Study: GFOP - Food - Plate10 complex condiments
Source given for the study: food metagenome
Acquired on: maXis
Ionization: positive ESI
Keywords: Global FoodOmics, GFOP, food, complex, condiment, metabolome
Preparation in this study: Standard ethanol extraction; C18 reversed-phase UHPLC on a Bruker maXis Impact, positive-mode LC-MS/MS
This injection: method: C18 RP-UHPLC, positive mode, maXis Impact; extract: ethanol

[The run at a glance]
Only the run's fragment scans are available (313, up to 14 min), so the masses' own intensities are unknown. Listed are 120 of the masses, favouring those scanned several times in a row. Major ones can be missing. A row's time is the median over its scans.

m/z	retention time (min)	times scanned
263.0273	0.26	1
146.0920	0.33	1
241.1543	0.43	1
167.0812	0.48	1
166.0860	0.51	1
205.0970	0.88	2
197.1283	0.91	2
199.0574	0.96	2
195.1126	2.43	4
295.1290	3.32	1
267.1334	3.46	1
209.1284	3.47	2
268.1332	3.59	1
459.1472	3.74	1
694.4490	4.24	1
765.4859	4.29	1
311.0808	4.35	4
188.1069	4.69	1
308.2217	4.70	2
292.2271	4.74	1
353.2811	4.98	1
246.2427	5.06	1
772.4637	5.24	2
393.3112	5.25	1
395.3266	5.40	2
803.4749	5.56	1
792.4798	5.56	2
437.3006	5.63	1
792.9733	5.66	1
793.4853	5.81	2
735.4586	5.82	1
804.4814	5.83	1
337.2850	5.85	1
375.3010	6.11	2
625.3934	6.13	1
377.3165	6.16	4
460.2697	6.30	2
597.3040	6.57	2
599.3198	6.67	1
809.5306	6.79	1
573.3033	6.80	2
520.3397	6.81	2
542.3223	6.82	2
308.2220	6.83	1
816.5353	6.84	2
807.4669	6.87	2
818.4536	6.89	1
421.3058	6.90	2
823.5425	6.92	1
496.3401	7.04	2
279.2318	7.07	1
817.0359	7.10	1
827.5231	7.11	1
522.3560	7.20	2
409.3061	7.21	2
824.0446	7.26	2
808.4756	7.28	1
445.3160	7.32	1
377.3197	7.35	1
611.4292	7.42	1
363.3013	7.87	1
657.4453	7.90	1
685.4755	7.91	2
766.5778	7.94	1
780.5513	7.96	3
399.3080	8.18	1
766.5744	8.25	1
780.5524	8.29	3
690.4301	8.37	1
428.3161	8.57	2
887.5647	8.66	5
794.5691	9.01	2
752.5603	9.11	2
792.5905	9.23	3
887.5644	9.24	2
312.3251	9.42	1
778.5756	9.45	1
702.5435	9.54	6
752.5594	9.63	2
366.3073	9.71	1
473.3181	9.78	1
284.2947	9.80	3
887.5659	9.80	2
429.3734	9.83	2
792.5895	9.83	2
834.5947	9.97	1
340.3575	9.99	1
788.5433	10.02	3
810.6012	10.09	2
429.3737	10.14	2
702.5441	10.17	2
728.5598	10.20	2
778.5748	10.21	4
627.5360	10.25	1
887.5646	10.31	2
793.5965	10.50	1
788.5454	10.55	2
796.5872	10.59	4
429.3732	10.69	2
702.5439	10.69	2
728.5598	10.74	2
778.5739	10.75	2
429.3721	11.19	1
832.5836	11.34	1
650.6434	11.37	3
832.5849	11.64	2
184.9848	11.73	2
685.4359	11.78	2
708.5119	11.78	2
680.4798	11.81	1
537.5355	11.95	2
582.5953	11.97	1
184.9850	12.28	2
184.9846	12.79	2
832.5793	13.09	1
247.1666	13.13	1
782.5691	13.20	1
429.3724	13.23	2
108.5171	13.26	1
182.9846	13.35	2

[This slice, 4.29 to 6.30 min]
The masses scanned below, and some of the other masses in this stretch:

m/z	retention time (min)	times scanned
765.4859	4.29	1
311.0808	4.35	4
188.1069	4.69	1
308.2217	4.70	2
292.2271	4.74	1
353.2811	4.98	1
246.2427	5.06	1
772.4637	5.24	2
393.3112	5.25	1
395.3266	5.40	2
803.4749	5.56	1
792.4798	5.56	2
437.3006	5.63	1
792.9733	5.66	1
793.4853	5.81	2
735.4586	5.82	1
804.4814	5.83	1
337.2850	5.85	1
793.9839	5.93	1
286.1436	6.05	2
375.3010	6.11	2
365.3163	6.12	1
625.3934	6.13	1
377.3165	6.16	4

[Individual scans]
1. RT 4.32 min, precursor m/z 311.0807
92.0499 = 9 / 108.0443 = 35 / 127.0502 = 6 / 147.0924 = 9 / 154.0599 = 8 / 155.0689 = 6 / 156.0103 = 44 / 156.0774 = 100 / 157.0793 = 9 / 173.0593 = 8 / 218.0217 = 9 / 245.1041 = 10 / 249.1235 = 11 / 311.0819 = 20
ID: [M+H]+ of C12H14N4O4S, probably Sulfadimethoxine, COc1cc(NS(=O)(=O)c2ccc(N)cc2)nc(OC)n1. (p = 0.78).
Assigned peaks:
311.0819: C12H15N4O4S+ (precursor)
245.1041: C12H13N4O2+ (H2O2S lost)
218.0217: C6H8N3O4S+ (C6H7N lost)
156.0774: C6H10N3O2+
156.0103: C6H6NO2S+
154.0599: C6H8N3O2+
147.0924: C9H11N2+
127.0502: C5H7N2O2+
108.0443: C6H6NO+
92.0499: C6H6N+
Possible structures for C12H14N4O4S [M+H]+ (probability):
78% Sulfadimethoxine, COc1cc(NS(=O)(=O)c2ccc(N)cc2)nc(OC)n1
9% sulphamoprine, COc1cc(OC)nc(NS(=O)(=O)c2ccc(N)cc2)n1
5% Sulfadoxine, COc1ncnc(NS(=O)(=O)c2ccc(N)cc2)c1OC
8% something else

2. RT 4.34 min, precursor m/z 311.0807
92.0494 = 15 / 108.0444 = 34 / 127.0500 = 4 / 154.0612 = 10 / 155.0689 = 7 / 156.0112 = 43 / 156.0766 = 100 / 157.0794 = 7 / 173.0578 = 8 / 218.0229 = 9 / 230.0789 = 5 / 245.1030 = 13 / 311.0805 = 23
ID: [M+H]+ of C12H14N4O4S, probably Sulfadimethoxine, COc1cc(NS(=O)(=O)c2ccc(N)cc2)nc(OC)n1. (p = 0.79).
Assigned peaks:
311.0805: C12H15N4O4S+ (precursor)
245.1030: C12H13N4O2+ (H2O2S lost)
218.0229: C6H8N3O4S+ (C6H7N lost)
156.0766: C6H10N3O2+
156.0112: C6H6NO2S+
154.0612: C6H8N3O2+
127.0500: C5H7N2O2+
108.0444: C6H6NO+
92.0494: C6H6N+
Possible structures for C12H14N4O4S [M+H]+ (probability):
79% Sulfadimethoxine, COc1cc(NS(=O)(=O)c2ccc(N)cc2)nc(OC)n1
9% sulphamoprine, COc1cc(OC)nc(NS(=O)(=O)c2ccc(N)cc2)n1
5% Sulfadoxine, COc1ncnc(NS(=O)(=O)c2ccc(N)cc2)c1OC
7% something else

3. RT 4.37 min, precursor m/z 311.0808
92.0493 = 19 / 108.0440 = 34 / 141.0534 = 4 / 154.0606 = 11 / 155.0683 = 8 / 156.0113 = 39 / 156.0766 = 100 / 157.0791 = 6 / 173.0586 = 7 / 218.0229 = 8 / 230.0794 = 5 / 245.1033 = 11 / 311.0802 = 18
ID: [M+H]+ of C12H14N4O4S, probably Sulfadimethoxine, COc1cc(NS(=O)(=O)c2ccc(N)cc2)nc(OC)n1. (p = 0.79). Class: Benzene and substituted derivatives.
Assigned peaks:
311.0802: C12H15N4O4S+ (precursor)
245.1033: C12H13N4O2+ (H2O2S lost)
218.0229: C6H8N3O4S+ (C6H7N lost)
156.0766: C6H10N3O2+
156.0113: C6H6NO2S+
154.0606: C6H8N3O2+
141.0534: C7H9O3+
108.0440: C6H6NO+
92.0493: C6H6N+
Possible structures for C12H14N4O4S [M+H]+ (probability):
79% Sulfadimethoxine, COc1cc(NS(=O)(=O)c2ccc(N)cc2)nc(OC)n1
9% sulphamoprine, COc1cc(OC)nc(NS(=O)(=O)c2ccc(N)cc2)n1
5% Sulfadoxine, COc1ncnc(NS(=O)(=O)c2ccc(N)cc2)c1OC
7% something else

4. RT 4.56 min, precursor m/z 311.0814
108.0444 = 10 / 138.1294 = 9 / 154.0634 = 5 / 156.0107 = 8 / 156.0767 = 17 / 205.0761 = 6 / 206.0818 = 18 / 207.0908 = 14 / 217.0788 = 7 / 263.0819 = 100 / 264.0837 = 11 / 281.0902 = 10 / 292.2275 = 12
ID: Composition C12H15N4O4S+; not identified further.

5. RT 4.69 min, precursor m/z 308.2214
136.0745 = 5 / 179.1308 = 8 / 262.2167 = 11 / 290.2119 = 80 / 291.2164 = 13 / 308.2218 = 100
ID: Ion C18H30NO3+, likely [M+H]+ of C18H29NO3; structure open. (p = 0.98).
Assigned peaks:
308.2218: C18H30NO3+ (precursor)
290.2119: C18H28NO2+ (H2O lost)
262.2167: C17H28NO+ (CH2O2 lost)
179.1308: C11H17NO+•
136.0745: C8H10NO+
Possible structures for C18H29NO3 [M+H]+ (probability):
6% 1-hydroxy-12-(5-hydroxy-6-methylpyridin-2-yl)dodecan-6-one, Cc1nc(CCCCCCC(=O)CCCCCO)ccc1O
4% 12-(4-hydroxyanilino)dodecanoic acid, O=C(O)CCCCCCCCCCCNc1ccc(O)cc1
3% O=C(O)CC1(CN2CC3(CCCCC3)CC2=O)CCCCC1
87% something else

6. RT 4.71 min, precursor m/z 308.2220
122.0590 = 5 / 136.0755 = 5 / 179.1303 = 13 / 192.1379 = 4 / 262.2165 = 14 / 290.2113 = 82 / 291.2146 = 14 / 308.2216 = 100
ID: Ion C18H30NO3+, likely [M+H]+ of C18H29NO3; structure open. (p = 1.00). Class: Pyridines and derivatives.
Assigned peaks:
308.2216: C18H30NO3+ (precursor)
290.2113: C18H28NO2+ (H2O lost)
262.2165: C17H28NO+ (CH2O2 lost)
192.1379: C12H18NO+
179.1303: C11H17NO+•
136.0755: C8H10NO+
122.0590: C7H8NO+

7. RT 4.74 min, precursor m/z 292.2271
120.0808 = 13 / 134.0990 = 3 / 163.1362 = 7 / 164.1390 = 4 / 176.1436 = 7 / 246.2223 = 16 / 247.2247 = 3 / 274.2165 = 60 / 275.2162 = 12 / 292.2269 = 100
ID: Ion C18H30NO2+, likely [M+H]+ of C18H29NO2; structure open. (p = 0.99).
Assigned peaks:
292.2269: C18H30NO2+ (precursor)
274.2165: C18H28NO+ (H2O lost)
246.2223: C17H28N+ (CH2O2 lost)
176.1436: C12H18N+
163.1362: C11H17N+•
120.0808: C8H10N+

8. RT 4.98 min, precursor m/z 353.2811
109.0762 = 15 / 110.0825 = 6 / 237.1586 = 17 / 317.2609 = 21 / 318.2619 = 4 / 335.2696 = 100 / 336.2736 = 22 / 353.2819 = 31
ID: Best ion formula, uncertain: C20H37N2O3+. (p = 0.77).
Assigned peaks:
353.2819: C20H37N2O3+ (precursor)
335.2696: C20H35N2O2+ (H2O lost)
237.1586: C13H21N2O2+
109.0762: C6H9N2+

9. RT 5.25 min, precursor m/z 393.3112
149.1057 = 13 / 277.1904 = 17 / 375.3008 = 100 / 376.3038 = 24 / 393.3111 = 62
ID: Composition C23H41N2O3+; not identified further. (p = 0.99).
Assigned peaks:
393.3111: C23H41N2O3+ (precursor)
375.3008: C23H39N2O2+ (H2O lost)
277.1904: C16H25N2O2+

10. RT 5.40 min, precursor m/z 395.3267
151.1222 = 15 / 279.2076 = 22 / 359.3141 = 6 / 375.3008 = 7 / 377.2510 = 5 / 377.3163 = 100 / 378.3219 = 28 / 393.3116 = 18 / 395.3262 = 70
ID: Composition C23H43N2O3+; not identified further. (p = 0.96).
Assigned peaks:
395.3262: C23H43N2O3+ (precursor)
377.3163: C23H41N2O2+ (H2O lost)
279.2076: C16H27N2O2+
151.1222: C9H15N2+

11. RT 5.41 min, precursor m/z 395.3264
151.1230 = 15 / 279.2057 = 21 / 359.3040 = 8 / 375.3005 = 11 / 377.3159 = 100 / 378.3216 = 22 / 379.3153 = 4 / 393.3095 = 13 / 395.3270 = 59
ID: Composition C23H43N2O3+; not identified further. (p = 0.96).
Assigned peaks:
395.3270: C23H43N2O3+ (precursor)
377.3159: C23H41N2O2+ (H2O lost)
359.3040: C23H39N2O+ (2 H2O lost)
279.2057: C16H27N2O2+
151.1230: C9H15N2+

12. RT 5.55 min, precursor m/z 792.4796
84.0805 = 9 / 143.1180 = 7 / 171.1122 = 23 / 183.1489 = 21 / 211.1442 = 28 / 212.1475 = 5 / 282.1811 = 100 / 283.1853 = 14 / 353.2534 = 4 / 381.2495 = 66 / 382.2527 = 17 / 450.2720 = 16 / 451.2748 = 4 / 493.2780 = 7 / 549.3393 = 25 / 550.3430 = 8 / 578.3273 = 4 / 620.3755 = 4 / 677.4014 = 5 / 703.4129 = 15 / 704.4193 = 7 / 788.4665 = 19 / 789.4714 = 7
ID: Fragments with one fitting formula: 143.1180 C7H15N2O+, 84.0805 C5H10N+.

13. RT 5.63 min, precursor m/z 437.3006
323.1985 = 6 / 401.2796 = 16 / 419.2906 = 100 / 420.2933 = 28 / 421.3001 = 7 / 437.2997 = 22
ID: Precursor loses H2O to 419.2906, 2 H2O to 401.2796. Ranked ion formulas (unconfirmed): C24H41N2O5+, score 0.86. If right, neutral C24H40N2O5, [M+H]+. Assuming C24H41N2O5+: fragment formulas: 419.2906 C24H39N2O4+, 401.2796 C24H37N2O3+, 323.1985 C22H27O2+.

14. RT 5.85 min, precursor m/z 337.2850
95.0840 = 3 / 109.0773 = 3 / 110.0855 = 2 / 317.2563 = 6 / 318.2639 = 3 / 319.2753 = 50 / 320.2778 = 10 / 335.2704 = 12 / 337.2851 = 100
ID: Ion C20H37N2O2+, likely [M+H]+ of C20H36N2O2; structure open. (p = 0.74).
Assigned peaks:
337.2851: C20H37N2O2+ (precursor)
319.2753: C20H35N2O+ (H2O lost)
Possible structures for C20H36N2O2 [M+H]+ (probability):
11% 15-(1,2-dimethylimidazol-4-yl)pentadecanoic acid, Cc1nc(CCCCCCCCCCCCCCC(=O)O)cn1C
89% something else

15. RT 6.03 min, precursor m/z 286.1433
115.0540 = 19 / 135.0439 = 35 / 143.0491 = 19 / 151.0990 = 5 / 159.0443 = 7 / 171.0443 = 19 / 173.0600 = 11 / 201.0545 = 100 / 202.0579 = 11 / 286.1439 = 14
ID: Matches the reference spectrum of Piperine. Formula C17H19NO3, ion [M+H]+, structure O=C(C=CC=Cc1ccc2c(c1)OCO2)N1CCCCC1. No standard was run, so an isomer is possible.
Assigned peaks:
286.1439: C17H20NO3+ (precursor)
201.0545: C12H9O3+ (C5H11N lost)
173.0600: C11H9O2+
171.0443: C11H7O2+
159.0443: C10H7O2+
143.0491: C10H7O+
135.0439: C8H7O2+
115.0540: C9H7+

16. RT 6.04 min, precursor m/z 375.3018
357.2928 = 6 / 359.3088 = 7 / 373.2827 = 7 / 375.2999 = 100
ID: Best ion formula, uncertain: C23H39N2O2+. A better scan would help confirm this.

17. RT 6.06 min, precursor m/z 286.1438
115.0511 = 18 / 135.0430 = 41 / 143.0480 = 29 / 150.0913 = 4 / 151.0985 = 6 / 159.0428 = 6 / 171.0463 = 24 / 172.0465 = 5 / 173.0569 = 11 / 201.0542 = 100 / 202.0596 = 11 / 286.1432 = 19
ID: [M+H]+, C17H19NO3, O=C(C=CC=Cc1ccc2c(c1)OCO2)N1CCCCC1, Piperine [level 2].
Assigned peaks:
286.1432: C17H20NO3+ (precursor)
201.0542: C12H9O3+ (C5H11N lost)
159.0428: C10H7O2+
150.0913: C9H12NO+
143.0480: C10H7O+
135.0430: C8H7O2+

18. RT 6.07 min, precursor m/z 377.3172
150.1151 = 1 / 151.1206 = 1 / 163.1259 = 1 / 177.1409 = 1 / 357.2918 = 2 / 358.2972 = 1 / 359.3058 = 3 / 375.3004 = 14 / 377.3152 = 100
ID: Best ion formula, uncertain: C23H41N2O2+.

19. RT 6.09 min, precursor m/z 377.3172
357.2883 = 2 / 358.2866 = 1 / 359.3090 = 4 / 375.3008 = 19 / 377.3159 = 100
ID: Best ion formula, uncertain: C23H41N2O2+.

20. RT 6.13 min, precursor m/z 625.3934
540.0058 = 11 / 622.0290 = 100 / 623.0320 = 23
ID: Best ion formula, uncertain: C34H57O10+. The call may need more than this one scan. Some main peaks are unassigned, so the spectrum may be mixed.

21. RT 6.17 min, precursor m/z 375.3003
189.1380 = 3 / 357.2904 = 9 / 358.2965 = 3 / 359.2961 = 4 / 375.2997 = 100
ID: Ion C23H39N2O2+, likely [M+H]+ of C23H38N2O2; structure open. (p = 0.73).
Assigned peaks:
375.2997: C23H39N2O2+ (precursor)
357.2904: C23H37N2O+ (H2O lost)
189.1380: C12H17N2+

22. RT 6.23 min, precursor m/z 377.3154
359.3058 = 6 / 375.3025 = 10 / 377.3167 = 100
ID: Best ion formula, uncertain: C23H41N2O2+. A better scan would help confirm this.

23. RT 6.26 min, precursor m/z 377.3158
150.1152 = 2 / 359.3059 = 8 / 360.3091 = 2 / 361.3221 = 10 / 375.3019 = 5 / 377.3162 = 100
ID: Composition C23H41N2O2+; not identified further.

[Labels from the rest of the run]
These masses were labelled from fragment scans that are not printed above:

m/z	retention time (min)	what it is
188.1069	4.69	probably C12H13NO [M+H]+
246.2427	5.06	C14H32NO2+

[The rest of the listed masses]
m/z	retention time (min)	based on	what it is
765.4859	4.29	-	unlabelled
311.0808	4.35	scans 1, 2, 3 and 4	likely Sulfadimethoxine, C12H14N4O4S [M+H]+, often an added standard
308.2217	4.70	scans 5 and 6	probably C18H29NO3 [M+H]+
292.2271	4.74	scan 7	probably C18H29NO2 [M+H]+
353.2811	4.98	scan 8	tentatively C20H37N2O3+
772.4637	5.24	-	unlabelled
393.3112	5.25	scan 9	C23H41N2O3+
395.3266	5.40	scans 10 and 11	C23H43N2O3+
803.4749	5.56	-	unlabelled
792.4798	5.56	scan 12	unlabelled
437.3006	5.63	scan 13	unlabelled
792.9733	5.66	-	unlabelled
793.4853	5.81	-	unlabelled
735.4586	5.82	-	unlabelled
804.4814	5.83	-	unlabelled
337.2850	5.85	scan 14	probably C20H36N2O2 [M+H]+
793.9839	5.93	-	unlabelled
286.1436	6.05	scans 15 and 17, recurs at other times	putatively Piperine, C17H19NO3 [M+H]+ (perhaps background, or a peak's tail)
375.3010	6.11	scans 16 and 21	probably C23H38N2O2 [M+H]+
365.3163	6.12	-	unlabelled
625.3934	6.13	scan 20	tentatively C34H57O10+ (the spectrum may be mixed)
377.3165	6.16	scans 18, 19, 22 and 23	tentatively C23H41N2O2+